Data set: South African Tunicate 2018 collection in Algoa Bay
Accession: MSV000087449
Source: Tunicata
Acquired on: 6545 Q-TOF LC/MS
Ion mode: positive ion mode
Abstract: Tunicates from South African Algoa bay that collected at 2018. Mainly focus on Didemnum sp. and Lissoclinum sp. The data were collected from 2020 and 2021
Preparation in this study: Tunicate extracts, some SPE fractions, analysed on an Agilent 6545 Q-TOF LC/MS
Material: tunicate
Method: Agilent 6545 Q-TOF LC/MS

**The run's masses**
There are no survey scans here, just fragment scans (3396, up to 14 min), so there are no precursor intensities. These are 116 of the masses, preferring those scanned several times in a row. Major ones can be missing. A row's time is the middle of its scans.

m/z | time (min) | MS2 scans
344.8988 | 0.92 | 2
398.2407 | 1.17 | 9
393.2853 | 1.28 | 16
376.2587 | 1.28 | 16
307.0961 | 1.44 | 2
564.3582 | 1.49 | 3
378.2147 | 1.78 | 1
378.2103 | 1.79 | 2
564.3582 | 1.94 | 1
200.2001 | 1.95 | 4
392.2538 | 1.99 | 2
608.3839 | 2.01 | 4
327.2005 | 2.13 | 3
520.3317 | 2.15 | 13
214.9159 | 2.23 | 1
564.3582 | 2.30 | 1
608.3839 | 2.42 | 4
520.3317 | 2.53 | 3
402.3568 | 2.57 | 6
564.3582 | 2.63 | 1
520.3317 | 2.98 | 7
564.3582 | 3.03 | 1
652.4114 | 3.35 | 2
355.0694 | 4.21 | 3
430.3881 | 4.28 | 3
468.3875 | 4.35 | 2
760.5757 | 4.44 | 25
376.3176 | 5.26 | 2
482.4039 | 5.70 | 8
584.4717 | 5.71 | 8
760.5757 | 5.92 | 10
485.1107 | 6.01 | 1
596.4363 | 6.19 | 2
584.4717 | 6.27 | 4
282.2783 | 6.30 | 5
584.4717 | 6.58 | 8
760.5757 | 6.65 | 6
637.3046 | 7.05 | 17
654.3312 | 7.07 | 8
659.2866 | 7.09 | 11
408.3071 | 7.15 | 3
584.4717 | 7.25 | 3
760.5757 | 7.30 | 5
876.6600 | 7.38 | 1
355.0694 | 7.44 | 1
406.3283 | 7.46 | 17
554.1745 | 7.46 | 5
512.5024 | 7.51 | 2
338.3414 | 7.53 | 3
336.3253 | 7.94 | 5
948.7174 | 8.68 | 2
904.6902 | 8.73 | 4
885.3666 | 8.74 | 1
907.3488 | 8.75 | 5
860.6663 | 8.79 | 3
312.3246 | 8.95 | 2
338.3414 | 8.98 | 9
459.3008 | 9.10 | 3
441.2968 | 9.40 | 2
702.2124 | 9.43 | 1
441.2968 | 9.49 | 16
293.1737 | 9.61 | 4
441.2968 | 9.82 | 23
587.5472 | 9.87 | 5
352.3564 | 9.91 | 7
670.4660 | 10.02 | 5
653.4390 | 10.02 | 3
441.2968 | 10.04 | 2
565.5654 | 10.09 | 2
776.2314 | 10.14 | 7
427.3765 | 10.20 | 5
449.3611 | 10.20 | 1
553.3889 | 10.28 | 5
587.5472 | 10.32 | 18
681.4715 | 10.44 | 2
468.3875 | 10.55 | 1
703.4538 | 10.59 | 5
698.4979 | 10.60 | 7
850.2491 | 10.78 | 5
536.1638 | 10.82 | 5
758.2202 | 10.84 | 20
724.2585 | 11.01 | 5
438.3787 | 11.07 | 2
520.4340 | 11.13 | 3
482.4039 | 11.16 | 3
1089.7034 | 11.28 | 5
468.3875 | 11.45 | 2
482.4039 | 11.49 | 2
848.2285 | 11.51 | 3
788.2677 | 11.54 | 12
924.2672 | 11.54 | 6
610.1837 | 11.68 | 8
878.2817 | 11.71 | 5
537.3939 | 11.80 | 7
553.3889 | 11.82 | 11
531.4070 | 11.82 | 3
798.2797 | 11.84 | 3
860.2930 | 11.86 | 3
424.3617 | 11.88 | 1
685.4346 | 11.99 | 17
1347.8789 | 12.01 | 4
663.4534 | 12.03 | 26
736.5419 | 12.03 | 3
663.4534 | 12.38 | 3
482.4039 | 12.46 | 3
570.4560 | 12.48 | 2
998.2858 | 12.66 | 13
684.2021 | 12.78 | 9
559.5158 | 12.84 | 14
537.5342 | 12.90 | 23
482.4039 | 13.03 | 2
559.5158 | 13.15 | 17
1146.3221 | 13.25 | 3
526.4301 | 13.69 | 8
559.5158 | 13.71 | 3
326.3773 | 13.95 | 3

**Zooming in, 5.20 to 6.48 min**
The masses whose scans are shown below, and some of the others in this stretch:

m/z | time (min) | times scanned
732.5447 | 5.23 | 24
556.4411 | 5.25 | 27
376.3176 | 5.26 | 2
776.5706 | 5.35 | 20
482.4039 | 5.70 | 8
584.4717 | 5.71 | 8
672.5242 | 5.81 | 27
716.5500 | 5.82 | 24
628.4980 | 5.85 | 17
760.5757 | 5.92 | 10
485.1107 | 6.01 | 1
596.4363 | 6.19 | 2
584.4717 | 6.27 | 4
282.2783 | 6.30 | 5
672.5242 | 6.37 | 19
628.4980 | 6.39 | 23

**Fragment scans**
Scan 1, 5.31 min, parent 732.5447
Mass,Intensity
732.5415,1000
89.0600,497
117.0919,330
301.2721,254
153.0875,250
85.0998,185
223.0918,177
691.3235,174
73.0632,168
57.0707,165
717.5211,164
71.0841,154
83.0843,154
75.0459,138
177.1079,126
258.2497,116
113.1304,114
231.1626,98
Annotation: Ion C36H78NO13+, likely [M+NH4]+ of C36H74O13; structure open.

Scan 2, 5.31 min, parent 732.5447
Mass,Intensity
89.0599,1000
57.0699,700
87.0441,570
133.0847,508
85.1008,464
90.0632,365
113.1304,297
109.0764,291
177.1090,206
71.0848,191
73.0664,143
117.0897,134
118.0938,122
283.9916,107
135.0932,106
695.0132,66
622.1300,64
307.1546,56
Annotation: Tentatively CCCCCCCCCCCCOCCOCCOCCOCCOCCOCCOCCOCCOCCOCCOCCOCCO or a related isomer (C36H74O13, [M+NH4]+). A better scan would help confirm this.
Annotated peaks: 307.1546 = C17H23O5+ | 89.0599 = C4H9O2+ | 87.0441 = C4H7O2+ | 85.1008 = C6H13+ | 71.0848 = C5H11+ | 57.0699 = C4H9+

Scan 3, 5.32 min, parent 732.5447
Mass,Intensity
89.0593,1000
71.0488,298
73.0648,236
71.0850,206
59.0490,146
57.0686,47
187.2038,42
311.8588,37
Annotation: Ion formula probably C36H78NO13+.
Annotated peaks: 89.0593 = C4H9O2+ | 73.0648 = C4H9O+ | 71.0850 = C5H11+ | 71.0488 = C4H7O+ | 59.0490 = C3H7O+
Possible structures for C36H74O13 [M+NH4]+ (probability): CCCCCCCCCCCCOCCOCCOCCOCCOCCOCCOCCOCCOCCOCCOCCOCCO, p=0.39 | not listed, p=0.61

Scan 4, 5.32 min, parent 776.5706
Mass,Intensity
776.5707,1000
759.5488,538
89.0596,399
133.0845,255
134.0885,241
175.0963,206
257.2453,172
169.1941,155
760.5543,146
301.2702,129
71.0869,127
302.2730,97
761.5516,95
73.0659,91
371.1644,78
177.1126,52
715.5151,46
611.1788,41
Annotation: Ion formula probably C38H82NO14+. A better scan would help confirm this.

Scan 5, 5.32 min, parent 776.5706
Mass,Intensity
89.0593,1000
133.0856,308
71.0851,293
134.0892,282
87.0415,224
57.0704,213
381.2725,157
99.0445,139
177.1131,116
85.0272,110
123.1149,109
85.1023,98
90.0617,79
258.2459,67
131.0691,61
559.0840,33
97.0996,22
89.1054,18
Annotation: Tentatively CCCCCCCCCCCCOCCOCCOCCOCCOCCOCCOCCOCCOCCOCCOCCOCCOCCO or a related isomer (C38H78O14, [M+NH4]+). A better scan would help confirm this.
Annotated peaks: 133.0856 = C6H13O3+ | 99.0445 = C5H7O2+ | 89.0593 = C4H9O2+ | 71.0851 = C5H11+ | 57.0704 = C4H9+

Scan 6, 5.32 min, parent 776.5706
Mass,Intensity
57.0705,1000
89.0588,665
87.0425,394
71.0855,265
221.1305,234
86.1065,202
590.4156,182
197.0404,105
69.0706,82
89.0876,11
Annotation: Tentatively CCCCCCCCCCCCOCCOCCOCCOCCOCCOCCOCCOCCOCCOCCOCCOCCOCCO or a related isomer (C38H78O14, [M+NH4]+). A better scan would help confirm this.
Annotated peaks: 89.0588 = C4H9O2+ | 71.0855 = C5H11+ | 69.0706 = C5H9+ | 57.0705 = C4H9+

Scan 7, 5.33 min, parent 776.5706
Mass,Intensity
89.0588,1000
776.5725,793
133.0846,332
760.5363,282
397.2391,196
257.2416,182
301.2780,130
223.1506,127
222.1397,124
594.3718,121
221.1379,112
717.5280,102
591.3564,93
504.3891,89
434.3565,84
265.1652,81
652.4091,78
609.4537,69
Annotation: Ion formula probably C38H82NO14+. A better scan would help confirm this.

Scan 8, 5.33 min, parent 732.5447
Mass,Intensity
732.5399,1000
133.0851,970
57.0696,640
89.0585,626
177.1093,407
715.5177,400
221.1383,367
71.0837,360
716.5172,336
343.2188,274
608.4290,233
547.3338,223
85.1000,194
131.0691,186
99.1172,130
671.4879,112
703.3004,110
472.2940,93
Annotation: Losses from the precursor: NH3 to 715.5177. Small ions: 99.1172 C7H15+, 57.0696 C4H9+. No formula scored well. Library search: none.

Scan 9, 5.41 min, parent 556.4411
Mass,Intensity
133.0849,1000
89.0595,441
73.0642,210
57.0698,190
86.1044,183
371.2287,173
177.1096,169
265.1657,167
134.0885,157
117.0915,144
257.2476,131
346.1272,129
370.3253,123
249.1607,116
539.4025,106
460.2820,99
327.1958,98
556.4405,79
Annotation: Ion C28H62NO9+, likely [M+NH4]+ of C28H58O9; structure open. Likely class: Organooxygen compounds.
Annotated peaks: 556.4405 = C28H62NO9+ (precursor) | 371.2287 = C16H35O9+ | 265.1657 = C12H25O6+ | 257.2476 = C16H33O2+ | 133.0849 = C6H13O3+ | 117.0915 = C6H13O2+ | 89.0595 = C4H9O2+ | 73.0642 = C4H9O+ | 57.0698 = C4H9+
Possible structures for C28H58O9 [M+NH4]+ (probability): Octaethylene glycol monododecyl ether, CCCCCCCCCCCCOCCOCCOCCOCCOCCOCCOCCOCCO, p=0.50 | CCCCCCOCCOCCOCCOCCOCCOCCOCCOCCOCCCCCC, p=0.11 | not listed, p=0.39

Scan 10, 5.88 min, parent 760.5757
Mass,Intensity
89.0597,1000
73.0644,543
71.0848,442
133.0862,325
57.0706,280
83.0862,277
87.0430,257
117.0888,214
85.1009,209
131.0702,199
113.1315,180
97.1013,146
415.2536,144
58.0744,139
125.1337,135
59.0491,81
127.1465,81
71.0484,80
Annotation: Ion C38H82NO13+, likely [M+NH4]+ of C38H78O13; structure open.
Annotated peaks: 415.2536 = C18H39O10+ | 133.0862 = C6H13O3+ | 131.0702 = C6H11O3+ | 113.1315 = C8H17+ | 97.1013 = C7H13+ | 89.0597 = C4H9O2+ | 85.1009 = C6H13+ | 83.0862 = C6H11+ | 73.0644 = C4H9O+ | 71.0848 = C5H11+ | 71.0484 = C4H7O+ | 59.0491 = C3H7O+ | 57.0706 = C4H9+

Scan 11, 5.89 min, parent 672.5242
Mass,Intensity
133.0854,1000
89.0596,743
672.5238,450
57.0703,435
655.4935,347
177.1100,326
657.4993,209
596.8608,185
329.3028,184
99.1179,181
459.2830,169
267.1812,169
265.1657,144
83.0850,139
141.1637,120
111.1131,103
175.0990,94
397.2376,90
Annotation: Ion C34H74NO11+, likely [M+NH4]+ of C34H70O11; structure open.
Annotated peaks: 672.5238 = C34H74NO11+ (precursor) | 267.1812 = C12H27O6+ | 265.1657 = C12H25O6+ | 141.1637 = C10H21+ | 133.0854 = C6H13O3+ | 89.0596 = C4H9O2+ | 83.0850 = C6H11+ | 57.0703 = C4H9+
Possible structures for C34H70O11 [M+NH4]+ (probability): CCCCCCCCCCCCCCOCCOCCOCCOCCOCCOCCOCCOCCOCCOCCO, p=0.38 | CCCCCCCOCCOCCOCCOCCOCCOCCOCCOCCOCCOCCOCCCCCCC, p=0.12 | CCCCCCCCOCCOCCOCCOCCOCCOCCOCCOCCOCCOCCOCCCCCC, p=0.06 | CCCCCCCCCCOCCOCCOCCOCCOCCOCCOCCOCCOCCOCCOCCCC, p=0.04 | not listed, p=0.40

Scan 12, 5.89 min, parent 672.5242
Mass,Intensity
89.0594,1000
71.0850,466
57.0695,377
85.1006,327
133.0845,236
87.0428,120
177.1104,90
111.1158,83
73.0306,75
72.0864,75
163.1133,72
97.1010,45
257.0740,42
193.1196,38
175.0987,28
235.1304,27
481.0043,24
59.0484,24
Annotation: Tentatively CCCCCCCCCCCCCCOCCOCCOCCOCCOCCOCCOCCOCCOCCOCCO or a related isomer (C34H70O11, [M+NH4]+).
Annotated peaks: 111.1158 = C8H15+ | 97.1010 = C7H13+ | 89.0594 = C4H9O2+ | 85.1006 = C6H13+ | 71.0850 = C5H11+ | 57.0695 = C4H9+

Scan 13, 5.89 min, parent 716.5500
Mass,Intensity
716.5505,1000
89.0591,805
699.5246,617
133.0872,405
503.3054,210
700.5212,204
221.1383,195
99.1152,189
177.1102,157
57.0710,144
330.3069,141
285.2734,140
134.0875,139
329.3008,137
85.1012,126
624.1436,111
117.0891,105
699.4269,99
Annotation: Ion formula probably C36H78NO12+.
Annotated peaks: 716.5505 = C36H78NO12+ (precursor) | 700.5212 = C35H74NO12+ (loss of CH4) | 699.5246 = C36H75O12+ (loss of NH3) | 503.3054 = C22H47O12+ | 221.1383 = C10H21O5+ | 89.0591 = C4H9O2+ | 85.1012 = C6H13+

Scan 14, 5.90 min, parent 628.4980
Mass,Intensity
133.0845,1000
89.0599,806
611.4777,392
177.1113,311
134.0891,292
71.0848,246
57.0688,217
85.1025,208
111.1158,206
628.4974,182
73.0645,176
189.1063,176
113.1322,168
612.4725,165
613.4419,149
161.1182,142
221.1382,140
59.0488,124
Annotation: Composition C32H70NO10+; not identified further. A better scan would help confirm this.

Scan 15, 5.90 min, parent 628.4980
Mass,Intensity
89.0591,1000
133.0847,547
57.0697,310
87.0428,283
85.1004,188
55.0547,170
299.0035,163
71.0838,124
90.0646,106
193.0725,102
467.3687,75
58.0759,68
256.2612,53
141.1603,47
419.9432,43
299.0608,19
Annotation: Ion C32H70NO10+, likely [M+NH4]+ of C32H66O10; structure open. A better scan would help confirm this.
Annotated peaks: 193.0725 = C10H11NO3+• | 89.0591 = C4H9O2+ | 85.1004 = C6H13+ | 57.0697 = C4H9+ | 55.0547 = C4H7+

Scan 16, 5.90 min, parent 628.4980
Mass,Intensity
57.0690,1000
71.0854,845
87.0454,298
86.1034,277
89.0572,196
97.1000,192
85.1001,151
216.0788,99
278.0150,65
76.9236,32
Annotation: Ion C32H70NO10+, likely [M+NH4]+ of C32H66O10; structure open. A better scan would help confirm this.
Annotated peaks: 71.0854 = C5H11+ | 57.0690 = C4H9+

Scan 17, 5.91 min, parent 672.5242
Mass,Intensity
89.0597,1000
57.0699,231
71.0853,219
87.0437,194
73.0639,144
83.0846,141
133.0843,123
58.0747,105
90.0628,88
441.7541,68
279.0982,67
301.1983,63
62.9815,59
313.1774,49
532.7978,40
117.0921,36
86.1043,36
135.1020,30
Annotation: Tentatively CCCCCCCCCCCCCCOCCOCCOCCOCCOCCOCCOCCOCCOCCOCCO or a related isomer (C34H70O11, [M+NH4]+).
Annotated peaks: 89.0597 = C4H9O2+ | 87.0437 = C4H7O2+ | 83.0846 = C6H11+ | 73.0639 = C4H9O+ | 71.0853 = C5H11+ | 57.0699 = C4H9+

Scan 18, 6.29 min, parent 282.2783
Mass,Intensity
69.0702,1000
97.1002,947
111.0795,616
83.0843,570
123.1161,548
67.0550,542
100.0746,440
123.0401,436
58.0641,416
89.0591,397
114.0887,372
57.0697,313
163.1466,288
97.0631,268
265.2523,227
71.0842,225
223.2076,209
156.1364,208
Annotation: Composition C18H36NO+; not identified further.
Annotated peaks: 265.2523 = C18H33O+ (loss of NH3) | 123.1161 = C9H15+ | 111.0795 = C7H11O+ | 97.1002 = C7H13+ | 69.0702 = C5H9+ | 67.0550 = C5H7+ | 58.0641 = C3H8N+ | 57.0697 = C4H9+

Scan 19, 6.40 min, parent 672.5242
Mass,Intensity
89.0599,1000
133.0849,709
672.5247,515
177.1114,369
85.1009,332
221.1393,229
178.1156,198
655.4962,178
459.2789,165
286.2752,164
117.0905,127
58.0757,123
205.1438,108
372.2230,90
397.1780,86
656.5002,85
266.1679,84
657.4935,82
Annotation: Ion C34H74NO11+, likely [M+NH4]+ of C34H70O11; structure open.
Annotated peaks: 672.5247 = C34H74NO11+ (precursor) | 655.4962 = C34H71O11+ (loss of NH3) | 459.2789 = C20H43O11+ | 372.2230 = C15H34NO9+ | 286.2752 = C17H36NO2+ | 221.1393 = C10H21O5+ | 205.1438 = C10H21O4+ | 177.1114 = C8H17O4+ | 133.0849 = C6H13O3+ | 117.0905 = C6H13O2+ | 89.0599 = C4H9O2+ | 85.1009 = C6H13+
Possible structures for C34H70O11 [M+NH4]+ (probability): CCCCCCCCCCCCCCOCCOCCOCCOCCOCCOCCOCCOCCOCCOCCO, p=0.19 | not listed, p=0.81

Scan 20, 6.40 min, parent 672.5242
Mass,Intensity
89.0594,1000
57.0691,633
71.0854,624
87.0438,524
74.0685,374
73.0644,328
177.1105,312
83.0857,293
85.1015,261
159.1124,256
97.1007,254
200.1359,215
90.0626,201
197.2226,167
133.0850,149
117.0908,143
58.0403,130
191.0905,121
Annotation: Tentatively CCCCCCCCCCCCCCOCCOCCOCCOCCOCCOCCOCCOCCOCCOCCO or a related isomer (C34H70O11, [M+NH4]+).
Annotated peaks: 191.0905 = C8H15O5+ | 133.0850 = C6H13O3+ | 117.0908 = C6H13O2+ | 97.1007 = C7H13+ | 89.0594 = C4H9O2+ | 87.0438 = C4H7O2+ | 85.1015 = C6H13+ | 83.0857 = C6H11+ | 73.0644 = C4H9O+ | 71.0854 = C5H11+ | 57.0691 = C4H9+

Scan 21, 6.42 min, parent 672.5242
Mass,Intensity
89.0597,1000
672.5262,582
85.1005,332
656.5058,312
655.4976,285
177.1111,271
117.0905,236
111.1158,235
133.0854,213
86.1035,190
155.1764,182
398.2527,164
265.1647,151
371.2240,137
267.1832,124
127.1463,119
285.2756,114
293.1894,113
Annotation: Ion C34H74NO11+, likely [M+NH4]+ of C34H70O11; structure open.
Annotated peaks: 672.5262 = C34H74NO11+ (precursor) | 655.4976 = C34H71O11+ (loss of NH3) | 293.1894 = C21H25O+ | 267.1832 = C15H25NO3+• | 265.1647 = C12H25O6+ | 177.1111 = C8H17O4+ | 133.0854 = C6H13O3+ | 117.0905 = C6H13O2+ | 111.1158 = C8H15+ | 89.0597 = C4H9O2+ | 85.1005 = C6H13+

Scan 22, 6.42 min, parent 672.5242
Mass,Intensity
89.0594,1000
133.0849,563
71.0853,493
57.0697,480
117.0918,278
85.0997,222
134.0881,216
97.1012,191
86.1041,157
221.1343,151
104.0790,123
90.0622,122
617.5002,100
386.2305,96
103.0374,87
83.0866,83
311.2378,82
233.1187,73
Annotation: Ion C34H74NO11+, likely [M+NH4]+ of C34H70O11; structure open. A better scan would help confirm this.
Annotated peaks: 311.2378 = C22H31O+ | 133.0849 = C6H13O3+ | 117.0918 = C6H13O2+ | 97.1012 = C7H13+ | 89.0594 = C4H9O2+ | 71.0853 = C5H11+ | 57.0697 = C4H9+
Possible structures for C34H70O11 [M+NH4]+ (probability): CCCCCCCCCCCCCCOCCOCCOCCOCCOCCOCCOCCOCCOCCOCCO, p=0.33 | CCCCCCCCCCCCOCCOCCOCCOCCOCCOCCOCCOCCOCCOCCOCC, p=0.07 | not listed, p=0.60

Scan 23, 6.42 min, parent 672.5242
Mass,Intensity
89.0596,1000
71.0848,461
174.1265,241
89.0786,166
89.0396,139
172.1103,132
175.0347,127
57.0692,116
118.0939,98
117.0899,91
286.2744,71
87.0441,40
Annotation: Ion formula probably C34H74NO11+.
Annotated peaks: 286.2744 = C17H36NO2+ | 117.0899 = C6H13O2+ | 89.0596 = C4H9O2+ | 71.0848 = C5H11+ | 57.0692 = C4H9+
Possible structures for C34H70O11 [M+NH4]+ (probability): CCCCCCCCCCCCCCOCCOCCOCCOCCOCCOCCOCCOCCOCCOCCO, p=0.29 | not listed, p=0.71

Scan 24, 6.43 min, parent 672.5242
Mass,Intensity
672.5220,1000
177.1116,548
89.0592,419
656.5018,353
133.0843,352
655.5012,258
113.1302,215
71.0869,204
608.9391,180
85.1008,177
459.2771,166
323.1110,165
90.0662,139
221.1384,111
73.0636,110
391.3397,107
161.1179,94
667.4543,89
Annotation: Ion C34H74NO11+, likely [M+NH4]+ of C34H70O11; structure open.
Annotated peaks: 672.5220 = C34H74NO11+ (precursor) | 655.5012 = C34H71O11+ (loss of NH3) | 459.2771 = C20H43O11+ | 391.3397 = C22H47O5+ | 221.1384 = C10H21O5+ | 177.1116 = C8H17O4+ | 161.1179 = C8H17O3+ | 89.0592 = C4H9O2+ | 85.1008 = C6H13+
Possible structures for C34H70O11 [M+NH4]+ (probability): CCCCCCCCCCCCCCOCCOCCOCCOCCOCCOCCOCCOCCOCCOCCO, p=0.38 | CCCCCCCCOCCOCCOCCOCCOCCOCCOCCOCCOCCOCCOCCCCCC, p=0.14 | CCCCCCCOCCOCCOCCOCCOCCOCCOCCOCCOCCOCCOCCCCCCC, p=0.04 | CCCCCCCCCCOCCOCCOCCOCCOCCOCCOCCOCCOCCOCCOCCCC, p=0.03 | not listed, p=0.41

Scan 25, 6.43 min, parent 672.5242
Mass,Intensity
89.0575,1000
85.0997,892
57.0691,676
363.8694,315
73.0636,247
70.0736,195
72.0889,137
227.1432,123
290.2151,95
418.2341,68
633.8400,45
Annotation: Ion formula probably C34H74NO11+.

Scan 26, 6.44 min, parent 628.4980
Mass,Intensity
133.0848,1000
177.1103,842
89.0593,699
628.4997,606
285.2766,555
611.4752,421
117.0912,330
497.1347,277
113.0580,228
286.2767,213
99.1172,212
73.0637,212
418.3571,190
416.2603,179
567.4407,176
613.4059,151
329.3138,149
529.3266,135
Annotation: Ion C32H70NO10+, likely [M+NH4]+ of C32H66O10; structure open.

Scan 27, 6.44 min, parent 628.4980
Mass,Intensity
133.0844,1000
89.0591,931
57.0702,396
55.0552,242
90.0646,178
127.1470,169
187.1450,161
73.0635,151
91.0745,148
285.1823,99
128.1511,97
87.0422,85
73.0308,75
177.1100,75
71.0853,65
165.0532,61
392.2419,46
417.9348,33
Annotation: Composition C32H70NO10+; not identified further. A better scan would help confirm this.

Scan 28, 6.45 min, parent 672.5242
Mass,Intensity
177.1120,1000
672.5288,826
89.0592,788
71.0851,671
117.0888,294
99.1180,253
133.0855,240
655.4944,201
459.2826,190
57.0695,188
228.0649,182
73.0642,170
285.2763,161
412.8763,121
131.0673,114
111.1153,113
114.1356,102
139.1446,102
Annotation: Ion C34H74NO11+, likely [M+NH4]+ of C34H70O11; structure open.
Annotated peaks: 672.5288 = C34H74NO11+ (precursor) | 177.1120 = C8H17O4+ | 133.0855 = C6H13O3+ | 89.0592 = C4H9O2+ | 73.0642 = C4H9O+ | 71.0851 = C5H11+ | 57.0695 = C4H9+
Possible structures for C34H70O11 [M+NH4]+ (probability): CCCCCCCCCCCCCCOCCOCCOCCOCCOCCOCCOCCOCCOCCOCCO, p=0.38 | CCCCCCCOCCOCCOCCOCCOCCOCCOCCOCCOCCOCCOCCCCCCC, p=0.18 | CCCCCCCCOCCOCCOCCOCCOCCOCCOCCOCCOCCOCCOCCCCCC, p=0.03 | not listed, p=0.41

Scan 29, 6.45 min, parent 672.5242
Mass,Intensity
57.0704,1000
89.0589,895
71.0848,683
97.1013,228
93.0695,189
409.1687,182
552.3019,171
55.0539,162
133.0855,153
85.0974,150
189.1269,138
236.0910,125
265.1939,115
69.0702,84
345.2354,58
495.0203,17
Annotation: Ion C34H74NO11+, likely [M+NH4]+ of C34H70O11; structure open.
Annotated peaks: 265.1939 = C20H25+ | 236.0910 = C12H14NO4+ | 189.1269 = C13H17O+ | 133.0855 = C6H13O3+ | 97.1013 = C7H13+ | 93.0695 = C7H9+ | 89.0589 = C4H9O2+ | 71.0848 = C5H11+ | 69.0702 = C5H9+ | 57.0704 = C4H9+ | 55.0539 = C4H7+
Possible structures for C34H70O11 [M+NH4]+ (probability): CCCCCCCCCCCCCCOCCOCCOCCOCCOCCOCCOCCOCCOCCOCCO, p=0.46 | CCCCCCCCCCCCOCCOCCOCCOCCOCCOCCOCCOCCOCCOCCOCC, p=0.09 | not listed, p=0.45

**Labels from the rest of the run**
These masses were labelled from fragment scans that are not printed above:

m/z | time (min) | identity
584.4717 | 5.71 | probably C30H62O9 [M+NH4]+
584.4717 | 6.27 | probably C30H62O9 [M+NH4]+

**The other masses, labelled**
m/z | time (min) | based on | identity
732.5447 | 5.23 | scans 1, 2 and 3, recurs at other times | tentatively CCCCCCCCCCCCOCCOCCOCCOCCOCCOCCOCCOCCOCCOCCOCCOCCO or an isomer, C36H74O13 [M+NH4]+, usually a lab contaminant (perhaps background, or a peak's tail)
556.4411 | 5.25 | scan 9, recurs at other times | probably C28H58O9 [M+NH4]+ (perhaps background, or a peak's tail)
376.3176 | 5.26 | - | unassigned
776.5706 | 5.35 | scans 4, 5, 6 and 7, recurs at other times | tentatively CCCCCCCCCCCCOCCOCCOCCOCCOCCOCCOCCOCCOCCOCCOCCOCCOCCO or an isomer, C38H78O14 [M+NH4]+, usually a lab contaminant (perhaps background, or a peak's tail)
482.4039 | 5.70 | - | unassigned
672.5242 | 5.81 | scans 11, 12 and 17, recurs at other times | tentatively CCCCCCCCCCCCCCOCCOCCOCCOCCOCCOCCOCCOCCOCCOCCO or an isomer, C34H70O11 [M+NH4]+, usually a lab contaminant (perhaps background, or a peak's tail)
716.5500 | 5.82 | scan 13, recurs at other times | tentatively C36H78NO12+ (perhaps background, or a peak's tail)
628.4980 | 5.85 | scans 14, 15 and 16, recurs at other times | probably C32H66O10 [M+NH4]+ (perhaps background, or a peak's tail)
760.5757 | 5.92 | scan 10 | probably C38H78O13 [M+NH4]+
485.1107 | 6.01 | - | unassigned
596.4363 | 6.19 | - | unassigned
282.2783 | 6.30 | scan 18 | C18H36NO+
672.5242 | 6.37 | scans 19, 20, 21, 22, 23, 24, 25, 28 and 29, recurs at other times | tentatively CCCCCCCCCCCCCCOCCOCCOCCOCCOCCOCCOCCOCCOCCOCCO or an isomer, C34H70O11 [M+NH4]+, usually a lab contaminant (perhaps background, or a peak's tail)
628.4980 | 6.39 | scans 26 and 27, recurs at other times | probably C32H66O10 [M+NH4]+ (perhaps background, or a peak's tail)